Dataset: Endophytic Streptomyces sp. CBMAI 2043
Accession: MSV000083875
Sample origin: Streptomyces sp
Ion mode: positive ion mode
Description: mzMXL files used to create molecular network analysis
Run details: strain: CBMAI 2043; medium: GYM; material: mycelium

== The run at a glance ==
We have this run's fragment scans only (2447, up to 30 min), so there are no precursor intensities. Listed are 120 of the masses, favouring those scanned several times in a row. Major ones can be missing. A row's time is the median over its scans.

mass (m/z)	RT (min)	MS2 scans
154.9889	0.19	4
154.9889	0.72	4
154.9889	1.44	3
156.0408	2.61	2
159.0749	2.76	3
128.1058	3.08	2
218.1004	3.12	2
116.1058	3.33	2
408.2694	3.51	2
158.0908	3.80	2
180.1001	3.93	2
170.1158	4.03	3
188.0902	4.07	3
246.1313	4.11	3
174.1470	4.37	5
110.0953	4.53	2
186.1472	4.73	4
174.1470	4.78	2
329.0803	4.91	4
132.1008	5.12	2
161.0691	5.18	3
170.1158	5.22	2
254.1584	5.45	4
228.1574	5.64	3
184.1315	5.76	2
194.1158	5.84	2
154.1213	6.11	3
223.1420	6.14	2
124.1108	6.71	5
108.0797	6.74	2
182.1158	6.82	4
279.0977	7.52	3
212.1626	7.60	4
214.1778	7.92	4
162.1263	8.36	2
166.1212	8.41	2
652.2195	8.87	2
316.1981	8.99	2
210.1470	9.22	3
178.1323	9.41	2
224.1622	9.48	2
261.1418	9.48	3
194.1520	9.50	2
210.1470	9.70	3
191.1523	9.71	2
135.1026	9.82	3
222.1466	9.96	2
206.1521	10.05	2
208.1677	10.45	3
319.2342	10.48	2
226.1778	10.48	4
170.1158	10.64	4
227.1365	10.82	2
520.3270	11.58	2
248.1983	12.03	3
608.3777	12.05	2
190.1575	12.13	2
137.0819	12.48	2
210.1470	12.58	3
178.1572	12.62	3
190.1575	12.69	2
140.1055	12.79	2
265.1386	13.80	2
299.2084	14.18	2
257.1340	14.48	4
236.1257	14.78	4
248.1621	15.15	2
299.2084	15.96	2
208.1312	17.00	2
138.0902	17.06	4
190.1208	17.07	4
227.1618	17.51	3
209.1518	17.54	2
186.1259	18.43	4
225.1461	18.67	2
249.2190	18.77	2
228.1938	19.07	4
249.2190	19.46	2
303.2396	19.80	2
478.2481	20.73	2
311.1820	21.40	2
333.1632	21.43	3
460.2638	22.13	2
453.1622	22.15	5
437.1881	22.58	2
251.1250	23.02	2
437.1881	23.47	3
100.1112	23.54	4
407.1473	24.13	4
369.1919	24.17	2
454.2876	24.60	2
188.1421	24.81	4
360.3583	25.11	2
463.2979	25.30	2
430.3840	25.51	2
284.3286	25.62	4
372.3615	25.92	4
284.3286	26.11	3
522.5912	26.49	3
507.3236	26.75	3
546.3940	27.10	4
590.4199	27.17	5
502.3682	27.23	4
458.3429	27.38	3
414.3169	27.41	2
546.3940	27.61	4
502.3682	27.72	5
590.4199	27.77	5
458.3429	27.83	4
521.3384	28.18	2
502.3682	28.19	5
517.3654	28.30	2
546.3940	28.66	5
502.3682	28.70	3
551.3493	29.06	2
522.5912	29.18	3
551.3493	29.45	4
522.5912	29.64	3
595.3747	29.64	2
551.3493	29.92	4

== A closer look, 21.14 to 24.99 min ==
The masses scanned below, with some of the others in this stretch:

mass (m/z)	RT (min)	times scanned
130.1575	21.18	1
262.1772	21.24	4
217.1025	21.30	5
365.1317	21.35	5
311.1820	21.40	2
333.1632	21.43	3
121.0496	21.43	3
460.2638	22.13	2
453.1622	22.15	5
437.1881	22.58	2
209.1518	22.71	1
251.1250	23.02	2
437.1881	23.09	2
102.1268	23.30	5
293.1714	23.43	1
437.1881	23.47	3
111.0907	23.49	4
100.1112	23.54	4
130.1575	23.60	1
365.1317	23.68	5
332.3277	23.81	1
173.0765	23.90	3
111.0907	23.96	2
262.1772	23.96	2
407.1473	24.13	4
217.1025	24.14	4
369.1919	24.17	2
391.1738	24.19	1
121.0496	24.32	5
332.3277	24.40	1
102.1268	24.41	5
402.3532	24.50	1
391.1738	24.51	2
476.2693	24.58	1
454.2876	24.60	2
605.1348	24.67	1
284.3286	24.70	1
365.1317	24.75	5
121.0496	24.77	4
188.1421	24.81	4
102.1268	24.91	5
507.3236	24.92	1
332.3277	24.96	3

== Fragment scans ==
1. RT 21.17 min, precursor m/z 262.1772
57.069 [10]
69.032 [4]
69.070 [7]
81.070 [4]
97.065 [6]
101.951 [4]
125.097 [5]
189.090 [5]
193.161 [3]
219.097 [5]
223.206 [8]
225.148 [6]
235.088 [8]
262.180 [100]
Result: Ion formula probably C16H24NO2+.

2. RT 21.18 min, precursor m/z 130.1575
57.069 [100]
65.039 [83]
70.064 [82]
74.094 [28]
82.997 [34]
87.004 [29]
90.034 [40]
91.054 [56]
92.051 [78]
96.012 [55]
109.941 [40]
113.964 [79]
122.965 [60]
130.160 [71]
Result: Ion formula probably C8H20N+. Some main peaks are unassigned, so the spectrum may be mixed.

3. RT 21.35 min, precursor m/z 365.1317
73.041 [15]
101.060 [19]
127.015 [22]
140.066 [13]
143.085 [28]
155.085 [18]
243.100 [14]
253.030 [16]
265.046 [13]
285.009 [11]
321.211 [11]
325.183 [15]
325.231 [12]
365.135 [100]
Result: Ion formula probably C20H22NaO5+. A better scan would help confirm this.

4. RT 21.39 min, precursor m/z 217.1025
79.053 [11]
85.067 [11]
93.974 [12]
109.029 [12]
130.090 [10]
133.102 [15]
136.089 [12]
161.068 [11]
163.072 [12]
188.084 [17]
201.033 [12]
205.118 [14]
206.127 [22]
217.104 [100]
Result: Neutral losses: 3 H2O to 163.072.

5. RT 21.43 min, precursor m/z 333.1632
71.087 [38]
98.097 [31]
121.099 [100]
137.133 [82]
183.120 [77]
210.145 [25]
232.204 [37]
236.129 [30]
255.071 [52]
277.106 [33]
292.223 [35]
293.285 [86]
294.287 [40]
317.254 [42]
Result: Ion formula probably C17H26NaO5+. A better scan would help confirm this.

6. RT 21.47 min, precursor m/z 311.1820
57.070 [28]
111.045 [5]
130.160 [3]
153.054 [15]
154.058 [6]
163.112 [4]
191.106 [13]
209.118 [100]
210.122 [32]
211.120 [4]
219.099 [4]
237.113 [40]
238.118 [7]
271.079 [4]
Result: Ion formula probably C17H27O5+. Another ion of the same compound would help confirm this. Estimated probability 0.75.
Peaks: 57.070: C4H9+ | 111.045: C6H7O2+ | 163.112: C11H15O+ | 209.118: C12H17O3+ | 237.113: C13H17O4+

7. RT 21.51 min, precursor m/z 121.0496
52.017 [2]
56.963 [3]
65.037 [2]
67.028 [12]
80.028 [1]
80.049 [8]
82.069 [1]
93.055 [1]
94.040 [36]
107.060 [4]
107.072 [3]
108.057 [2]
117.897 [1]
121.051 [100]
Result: Tentatively Purine, c1ncc2nc[nH]c2n1 (C5H4N4, [M+H]+). A better scan would help confirm this. Estimated probability 0.67.
Peaks: 67.028: C3H3N2+ | 94.040: C4H4N3+ | 121.051: precursor
Structure candidates for C5H4N4 [M+H]+, most likely first: Purine, c1ncc2nc[nH]c2n1 67% | 2-(1H-azirin-2-yl)-1,3,5-triazine, C1=C(c2ncncn2)N1 5% | 1H-pyrrolo[2,3-d]imidazol-5-imine, N=C1C=c2[nH]cnc2=N1 5% | 2,4,7,8-tetrazabicyclo[4.2.1]nona-1(8),2,4,6(9)-tetraene, C1=NC=Nc2cc1[nH]n2 3% | other 20%

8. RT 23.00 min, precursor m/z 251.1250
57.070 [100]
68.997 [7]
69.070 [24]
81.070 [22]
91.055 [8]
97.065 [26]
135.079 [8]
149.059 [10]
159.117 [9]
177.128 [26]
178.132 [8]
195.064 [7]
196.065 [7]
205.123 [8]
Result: Likely formula C14H18O4 ([M+H]+, ion C14H19O4+). Estimated probability 0.95.
Peaks: 57.070: C4H9+ | 68.997: C3HO2+ | 69.070: C5H9+ | 81.070: C6H9+ | 91.055: C7H7+ | 97.065: C6H9O+ | 149.059: C9H9O2+ | 159.117: C12H15+ | 177.128: C12H17O+ | 205.123: C13H17O2+
Structure candidates for C14H18O4 [M+H]+, most likely first: 3,6-ditert-butylfuro[3,2-b]furan-2,5-dione, CC(C)(C)C1=C2OC(=O)C(C(C)(C)C)=C2OC1=O 10% | 1,4-ditert-butylfuro[3,4-c]furan-3,6-dione, CC(C)(C)C1=C2C(=O)OC(C(C)(C)C)=C2C(=O)O1 7% | C=CC1(C)COC(=O)C12OC(C(C)CC)=CC2=O 6% | other 77%

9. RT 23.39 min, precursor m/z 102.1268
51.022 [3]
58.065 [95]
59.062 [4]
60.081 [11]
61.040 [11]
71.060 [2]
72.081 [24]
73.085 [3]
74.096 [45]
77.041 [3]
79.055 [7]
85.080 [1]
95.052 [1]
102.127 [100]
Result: Tentatively Triethylamine, CCN(CC)CC (C6H15N, [M+H]+). Estimated probability 0.63. Class: Organonitrogen compounds.
Peaks: 58.065: C3H8N+ | 60.081: C3H10N+ | 72.081: C4H10N+ | 74.096: C4H12N+ | 102.127: precursor
Structure candidates for C6H15N [M+H]+, most likely first: Triethylamine, CCN(CC)CC 63% | other 37%

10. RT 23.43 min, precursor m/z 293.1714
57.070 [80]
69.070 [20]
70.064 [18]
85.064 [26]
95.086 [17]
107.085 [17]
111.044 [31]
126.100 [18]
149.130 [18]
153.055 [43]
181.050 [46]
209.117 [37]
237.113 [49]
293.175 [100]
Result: By mass alone: 107.085 C8H11+, 95.086 C7H11+, 70.064 C4H8N+, 69.070 C5H9+, 57.070 C4H9+. Commonly read as 70.064 (proline immonium), though other structures fit.

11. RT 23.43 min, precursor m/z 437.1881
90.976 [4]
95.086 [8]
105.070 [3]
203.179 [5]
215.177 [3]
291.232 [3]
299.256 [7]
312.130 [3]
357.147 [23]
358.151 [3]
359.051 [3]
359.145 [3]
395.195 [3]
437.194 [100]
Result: Neutral losses: C6H6 to 359.145. By mass alone: 105.070 C8H9+, 95.086 C7H11+.

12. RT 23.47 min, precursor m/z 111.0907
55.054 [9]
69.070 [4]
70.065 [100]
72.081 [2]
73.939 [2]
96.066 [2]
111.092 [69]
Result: Composition C6H11N2+; not identified further. Estimated probability 1.00.
Peaks: 55.054: C4H7+ | 69.070: C5H9+ | 70.065: C4H8N+ | 111.092: precursor

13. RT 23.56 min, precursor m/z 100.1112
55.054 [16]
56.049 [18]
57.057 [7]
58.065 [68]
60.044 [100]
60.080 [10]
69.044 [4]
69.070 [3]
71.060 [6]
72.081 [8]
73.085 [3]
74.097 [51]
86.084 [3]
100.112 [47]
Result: Likely formula C6H13N ([M+H]+, ion C6H14N+). Estimated probability 0.77.
Peaks: 55.054: C4H7+ | 56.049: C3H6N+ | 58.065: C3H8N+ | 60.080: C3H10N+ | 72.081: C4H10N+ | 74.097: C4H12N+ | 100.112: precursor

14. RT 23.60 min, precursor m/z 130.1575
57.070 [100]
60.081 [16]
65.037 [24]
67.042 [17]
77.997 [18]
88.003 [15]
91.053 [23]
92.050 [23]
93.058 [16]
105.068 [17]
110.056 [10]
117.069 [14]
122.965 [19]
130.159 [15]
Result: Ion formula probably C8H20N+. Some main peaks are unassigned, so the spectrum may be mixed.

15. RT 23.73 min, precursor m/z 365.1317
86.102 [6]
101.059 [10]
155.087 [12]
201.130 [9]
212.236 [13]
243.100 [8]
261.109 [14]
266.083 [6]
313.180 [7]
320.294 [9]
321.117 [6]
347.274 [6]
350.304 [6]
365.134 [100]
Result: Unknown.

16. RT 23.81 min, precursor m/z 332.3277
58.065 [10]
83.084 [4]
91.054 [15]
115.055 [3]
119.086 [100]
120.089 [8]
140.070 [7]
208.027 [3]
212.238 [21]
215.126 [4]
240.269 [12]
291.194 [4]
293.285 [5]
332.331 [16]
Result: Tentatively dodecyl-[(4-ethylphenyl)methyl]-dimethylazanium, CCCCCCCCCCCC[N+](C)(C)Cc1ccc(CC)cc1 or a related isomer (C23H42N, [M]+). Estimated probability 0.69.
Peaks: 58.065: C3H8N+ | 91.054: C7H7+ | 119.086: C9H11+ | 212.238: C14H30N+ | 240.269: C16H34N+ | 332.331: precursor

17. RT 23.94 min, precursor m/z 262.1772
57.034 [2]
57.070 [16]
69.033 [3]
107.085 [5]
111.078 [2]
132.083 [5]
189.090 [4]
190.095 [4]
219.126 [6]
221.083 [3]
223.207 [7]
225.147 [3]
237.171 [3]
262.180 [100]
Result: Ion formula probably C16H24NO2+. Estimated probability 0.84.
Peaks: 57.034: C3H5O+ | 57.070: C4H9+ | 69.033: C4H5O+ | 107.085: C8H11+ | 219.126: C13H17NO2+• | 237.171: C14H23NO2+• | 262.180: precursor

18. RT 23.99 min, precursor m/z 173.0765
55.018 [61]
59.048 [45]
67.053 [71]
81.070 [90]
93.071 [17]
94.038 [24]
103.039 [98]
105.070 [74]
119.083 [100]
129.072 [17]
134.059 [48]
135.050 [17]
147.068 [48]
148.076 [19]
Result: By mass alone: 55.018 C3H3O+.

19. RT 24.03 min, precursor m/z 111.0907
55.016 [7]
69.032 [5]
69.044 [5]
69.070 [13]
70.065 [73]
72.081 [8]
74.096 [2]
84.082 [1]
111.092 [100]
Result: Composition C6H11N2+; not identified further. Estimated probability 1.00.
Peaks: 69.044: C3H5N2+ | 69.070: C5H9+ | 70.065: C4H8N+ | 72.081: C4H10N+ | 111.092: precursor

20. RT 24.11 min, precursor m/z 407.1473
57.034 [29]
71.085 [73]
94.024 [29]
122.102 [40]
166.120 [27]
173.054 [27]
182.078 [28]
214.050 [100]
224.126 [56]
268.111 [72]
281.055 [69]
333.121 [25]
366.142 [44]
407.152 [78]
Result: By mass alone: 71.085 C5H11+, 57.034 C3H5O+.

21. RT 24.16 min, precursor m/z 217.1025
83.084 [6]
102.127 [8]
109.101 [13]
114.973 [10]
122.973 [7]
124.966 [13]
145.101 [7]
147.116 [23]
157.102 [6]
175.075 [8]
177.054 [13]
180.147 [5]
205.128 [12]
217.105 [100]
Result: By mass alone: 145.101 C11H13+.

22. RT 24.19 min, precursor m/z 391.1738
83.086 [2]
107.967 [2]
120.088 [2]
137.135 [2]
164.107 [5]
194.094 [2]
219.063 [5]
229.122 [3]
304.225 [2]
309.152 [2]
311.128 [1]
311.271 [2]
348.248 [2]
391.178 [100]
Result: By mass alone: 83.086 C6H11+.

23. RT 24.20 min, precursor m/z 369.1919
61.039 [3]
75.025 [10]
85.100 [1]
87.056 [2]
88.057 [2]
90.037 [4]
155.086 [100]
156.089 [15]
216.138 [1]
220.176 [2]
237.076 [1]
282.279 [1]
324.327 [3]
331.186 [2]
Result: By mass alone: 155.086 C12H11+. Candidate ion formulas, none certain: C17H29N4O3S+ 0.23.

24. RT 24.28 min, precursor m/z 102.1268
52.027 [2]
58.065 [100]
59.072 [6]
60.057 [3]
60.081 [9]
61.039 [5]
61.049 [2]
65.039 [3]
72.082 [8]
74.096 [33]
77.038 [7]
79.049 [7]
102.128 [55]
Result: Tentatively Triethylamine, CCN(CC)CC (C6H15N, [M+H]+). Estimated probability 0.63. Class: Organonitrogen compounds.
Peaks: 58.065: C3H8N+ | 60.081: C3H10N+ | 74.096: C4H12N+ | 102.128: precursor
Structure candidates for C6H15N [M+H]+, most likely first: Triethylamine, CCN(CC)CC 63% | other 37%

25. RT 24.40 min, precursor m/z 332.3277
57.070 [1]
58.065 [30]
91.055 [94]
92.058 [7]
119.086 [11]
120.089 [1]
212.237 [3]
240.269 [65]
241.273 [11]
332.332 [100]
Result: Composition C23H42N+; not identified further. Estimated probability 1.00. Class: Benzene and substituted derivatives.
Peaks: 58.065: C3H8N+ | 91.055: C7H7+ | 119.086: C9H11+ | 240.269: C16H34N+ | 332.332: precursor

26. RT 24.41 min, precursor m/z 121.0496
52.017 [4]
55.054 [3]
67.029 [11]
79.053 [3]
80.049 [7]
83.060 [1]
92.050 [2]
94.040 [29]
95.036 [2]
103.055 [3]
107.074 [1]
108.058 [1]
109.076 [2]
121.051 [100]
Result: Likely Purine, c1ncc2nc[nH]c2n1 (C5H4N4, [M+H]+). A better scan would help confirm this. Estimated probability 0.80.
Peaks: 67.029: C3H3N2+ | 94.040: C4H4N3+ | 121.051: precursor
Structure candidates for C5H4N4 [M+H]+, most likely first: Purine, c1ncc2nc[nH]c2n1 80% | other 20%

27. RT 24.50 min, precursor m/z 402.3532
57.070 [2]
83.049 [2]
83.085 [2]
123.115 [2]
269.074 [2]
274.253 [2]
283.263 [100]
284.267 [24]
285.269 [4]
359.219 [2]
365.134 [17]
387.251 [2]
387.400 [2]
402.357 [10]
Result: Ion formula probably C23H48NO4+. A better scan would help confirm this. Estimated probability 0.76.
Peaks: 283.263: C18H35O2+ | 402.357: precursor
Structure candidates, most likely first: 2-hexadecanoyloxyethyl-bis(2-hydroxyethyl)-methylazanium, CCCCCCCCCCCCCCCC(=O)OCC[N+](C)(CCO)CCO as [M]+ 49% | 2-[2-[2-(methylamino)ethoxy]ethoxy]ethyl hexadecanoate, CCCCCCCCCCCCCCCC(=O)OCCOCCOCCNC as [M+H]+ 4% | other 47%

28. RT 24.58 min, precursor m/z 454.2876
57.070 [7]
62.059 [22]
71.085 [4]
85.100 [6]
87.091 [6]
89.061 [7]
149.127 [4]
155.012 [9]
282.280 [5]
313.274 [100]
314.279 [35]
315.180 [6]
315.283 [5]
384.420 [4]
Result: Lipid: LPE 16:0 (C21H44NO7P, [M+H]+). Branching and the place of the chain on the backbone are not determined.
Peaks: 57.070: C4H9+ | 62.059: C2H8NO+ | 71.085: C5H11+ | 89.061: C4H9O2+ | 282.280: C18H36NO+ | 313.274: C19H37O3+

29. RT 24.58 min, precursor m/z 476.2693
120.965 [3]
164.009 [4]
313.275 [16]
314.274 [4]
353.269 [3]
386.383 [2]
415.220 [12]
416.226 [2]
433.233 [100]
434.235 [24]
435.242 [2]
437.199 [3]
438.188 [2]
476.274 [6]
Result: Elutes with scan 28, and the two masses fit one molecule, C21H44NO7P, as [M+H]+ there and [M+Na]+ here. A weak lead: LPE 16:0, C21H44NO7P, [M+Na]+. Estimated probability 0.60.
Peaks: 164.009: C2H8NNaO4P+ | 313.275: C19H37O3+ | 415.220: C19H37NaO6P+ | 433.233: C19H39NaO7P+ | 476.274: precursor

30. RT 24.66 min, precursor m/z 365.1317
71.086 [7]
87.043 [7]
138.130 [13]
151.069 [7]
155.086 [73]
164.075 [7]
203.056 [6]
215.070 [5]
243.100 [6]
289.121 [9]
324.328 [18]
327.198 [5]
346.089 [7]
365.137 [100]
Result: Ion formula probably C20H22NaO5+. A better scan would help confirm this. Estimated probability 0.80.
Peaks: 71.086: C5H11+ | 155.086: C12H11+ | 215.070: C13H11O3+ | 243.100: C13H16NaO3+ | 289.121: C18H18NaO2+ | 365.137: precursor

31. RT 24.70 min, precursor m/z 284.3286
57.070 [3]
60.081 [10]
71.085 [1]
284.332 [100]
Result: Likely formula C19H42N ([M]+, ion C19H42N+). Estimated probability 1.00. Class: Organonitrogen compounds.
Peaks: 57.070: C4H9+ | 60.081: C3H10N+ | 71.085: C5H11+ | 284.332: precursor
Structure candidates for C19H42N [M]+, most likely first: cetrimonium, CCCCCCCCCCCCCCCC[N+](C)(C)C 18% | other 82%

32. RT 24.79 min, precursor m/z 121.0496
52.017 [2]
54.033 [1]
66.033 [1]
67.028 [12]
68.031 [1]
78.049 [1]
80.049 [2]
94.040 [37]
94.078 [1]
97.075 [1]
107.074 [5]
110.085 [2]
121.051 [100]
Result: Tentatively Purine, c1ncc2nc[nH]c2n1 (C5H4N4, [M+H]+). Estimated probability 0.68.
Peaks: 67.028: C3H3N2+ | 94.040: C4H4N3+ | 121.051: precursor
Structure candidates for C5H4N4 [M+H]+, most likely first: Purine, c1ncc2nc[nH]c2n1 68% | 2,4,7,8-tetrazabicyclo[4.2.1]nona-1(8),2,4,6(9)-tetraene, C1=NC=Nc2cc1[nH]n2 3% | other 29%

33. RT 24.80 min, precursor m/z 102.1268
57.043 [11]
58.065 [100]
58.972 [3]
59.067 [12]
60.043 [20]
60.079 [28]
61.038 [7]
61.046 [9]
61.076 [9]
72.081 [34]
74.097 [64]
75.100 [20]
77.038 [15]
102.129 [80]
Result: Ion formula probably C6H16N+. This spectrum alone may not be enough to confirm it. Estimated probability 0.84.
Peaks: 58.065: C3H8N+ | 72.081: C4H10N+ | 74.097: C4H12N+ | 102.129: precursor
Structure candidates for C6H15N [M+H]+, most likely first: Triethylamine, CCN(CC)CC 44% | other 56%

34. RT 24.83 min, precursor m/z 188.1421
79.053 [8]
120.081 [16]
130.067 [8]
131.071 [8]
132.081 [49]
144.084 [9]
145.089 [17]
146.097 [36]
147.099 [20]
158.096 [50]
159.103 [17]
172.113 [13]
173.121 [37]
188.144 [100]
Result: Likely formula C13H17N ([M+H]+, ion C13H18N+). Estimated probability 0.90.
Peaks: 79.053: C6H7+ | 120.081: C8H10N+ | 132.081: C9H10N+ | 145.089: C10H11N+• | 146.097: C10H12N+ | 158.096: C11H12N+ | 159.103: C11H13N+• | 172.113: C12H14N+ | 173.121: C12H15N+• | 188.144: precursor

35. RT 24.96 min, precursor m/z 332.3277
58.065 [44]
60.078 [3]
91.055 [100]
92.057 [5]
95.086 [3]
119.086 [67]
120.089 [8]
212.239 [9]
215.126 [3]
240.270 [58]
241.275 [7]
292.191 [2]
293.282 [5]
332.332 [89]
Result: Ion formula probably C23H42N+. Estimated probability 0.79.
Peaks: 58.065: C3H8N+ | 91.055: C7H7+ | 119.086: C9H11+ | 240.270: C16H34N+ | 332.332: precursor
Structure candidates for C23H42N [M]+, most likely first: dodecyl-[(4-ethylphenyl)methyl]-dimethylazanium, CCCCCCCCCCCC[N+](C)(C)Cc1ccc(CC)cc1 27% | Benzyl-dimethyl-tetradecylammonium, CCCCCCCCCCCCCC[N+](C)(C)Cc1ccccc1 8% | dodecyl-dimethyl-(1-phenylpropan-2-yl)azanium, CCCCCCCCCCCC[N+](C)(C)C(C)Cc1ccccc1 6% | other 59%

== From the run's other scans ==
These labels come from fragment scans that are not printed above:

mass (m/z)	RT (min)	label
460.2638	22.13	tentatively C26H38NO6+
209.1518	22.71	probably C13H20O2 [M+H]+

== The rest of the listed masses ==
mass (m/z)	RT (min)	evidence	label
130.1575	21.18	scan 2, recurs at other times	tentatively C8H20N+ (the spectrum may be mixed) (perhaps background, or a peak's tail)
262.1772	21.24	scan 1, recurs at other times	tentatively C16H24NO2+ (perhaps background, or a peak's tail)
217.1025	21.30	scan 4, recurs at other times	unknown (perhaps background, or a peak's tail)
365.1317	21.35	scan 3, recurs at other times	tentatively C20H22NaO5+ (perhaps background, or a peak's tail)
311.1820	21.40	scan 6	tentatively C17H27O5+
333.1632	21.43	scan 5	tentatively C17H26NaO5+
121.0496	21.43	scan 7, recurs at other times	tentatively Purine, C5H4N4 [M+H]+ (perhaps background, or a peak's tail)
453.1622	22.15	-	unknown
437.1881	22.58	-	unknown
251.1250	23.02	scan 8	probably C14H18O4 [M+H]+
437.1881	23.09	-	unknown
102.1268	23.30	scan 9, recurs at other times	tentatively Triethylamine, C6H15N [M+H]+, usually a lab contaminant (perhaps background, or a peak's tail)
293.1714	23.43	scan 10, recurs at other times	unknown (perhaps background, or a peak's tail)
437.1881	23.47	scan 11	unknown
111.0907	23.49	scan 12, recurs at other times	C6H11N2+ (perhaps background, or a peak's tail)
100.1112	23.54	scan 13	probably C6H13N [M+H]+
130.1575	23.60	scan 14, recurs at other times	tentatively C8H20N+ (the spectrum may be mixed) (perhaps background, or a peak's tail)
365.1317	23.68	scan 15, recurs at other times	unknown (perhaps background, or a peak's tail)
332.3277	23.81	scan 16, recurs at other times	tentatively dodecyl-[(4-ethylphenyl)methyl]-dimethylazanium or an isomer, C23H42N [M]+, usually a lab contaminant (perhaps background, or a peak's tail)
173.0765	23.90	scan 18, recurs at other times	unknown (perhaps background, or a peak's tail)
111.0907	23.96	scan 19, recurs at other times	C6H11N2+ (perhaps background, or a peak's tail)
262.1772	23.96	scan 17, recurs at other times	tentatively C16H24NO2+ (perhaps background, or a peak's tail)
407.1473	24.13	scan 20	unknown
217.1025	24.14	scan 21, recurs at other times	unknown (perhaps background, or a peak's tail)
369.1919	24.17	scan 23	unknown
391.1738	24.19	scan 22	unknown
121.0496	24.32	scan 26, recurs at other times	likely Purine, C5H4N4 [M+H]+ (perhaps background, or a peak's tail)
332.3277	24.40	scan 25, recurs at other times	C23H42N+ (perhaps background, or a peak's tail)
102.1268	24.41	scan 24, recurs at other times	tentatively Triethylamine, C6H15N [M+H]+, usually a lab contaminant (perhaps background, or a peak's tail)
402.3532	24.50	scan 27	tentatively C23H48NO4+
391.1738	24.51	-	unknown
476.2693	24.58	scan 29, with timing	probably [M+Na]+ of the molecule that gives 454.2876 (LPE 16:0)
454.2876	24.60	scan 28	LPE 16:0, C21H44NO7P [M+H]+
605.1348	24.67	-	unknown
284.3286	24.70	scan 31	probably C19H42N [M]+
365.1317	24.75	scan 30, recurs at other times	tentatively C20H22NaO5+ (perhaps background, or a peak's tail)
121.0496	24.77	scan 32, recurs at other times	tentatively Purine, C5H4N4 [M+H]+ (perhaps background, or a peak's tail)
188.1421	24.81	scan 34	probably C13H17N [M+H]+
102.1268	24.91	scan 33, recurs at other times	tentatively C6H16N+ (perhaps background, or a peak's tail)
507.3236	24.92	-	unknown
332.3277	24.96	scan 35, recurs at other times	tentatively C23H42N+ (perhaps background, or a peak's tail)

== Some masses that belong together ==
- At 24.60 min, 2 masses probably come from one molecule, LPE 16:0 (C21H44NO7P): 454.2876 [M+H]+ and 476.2693 [M+Na]+.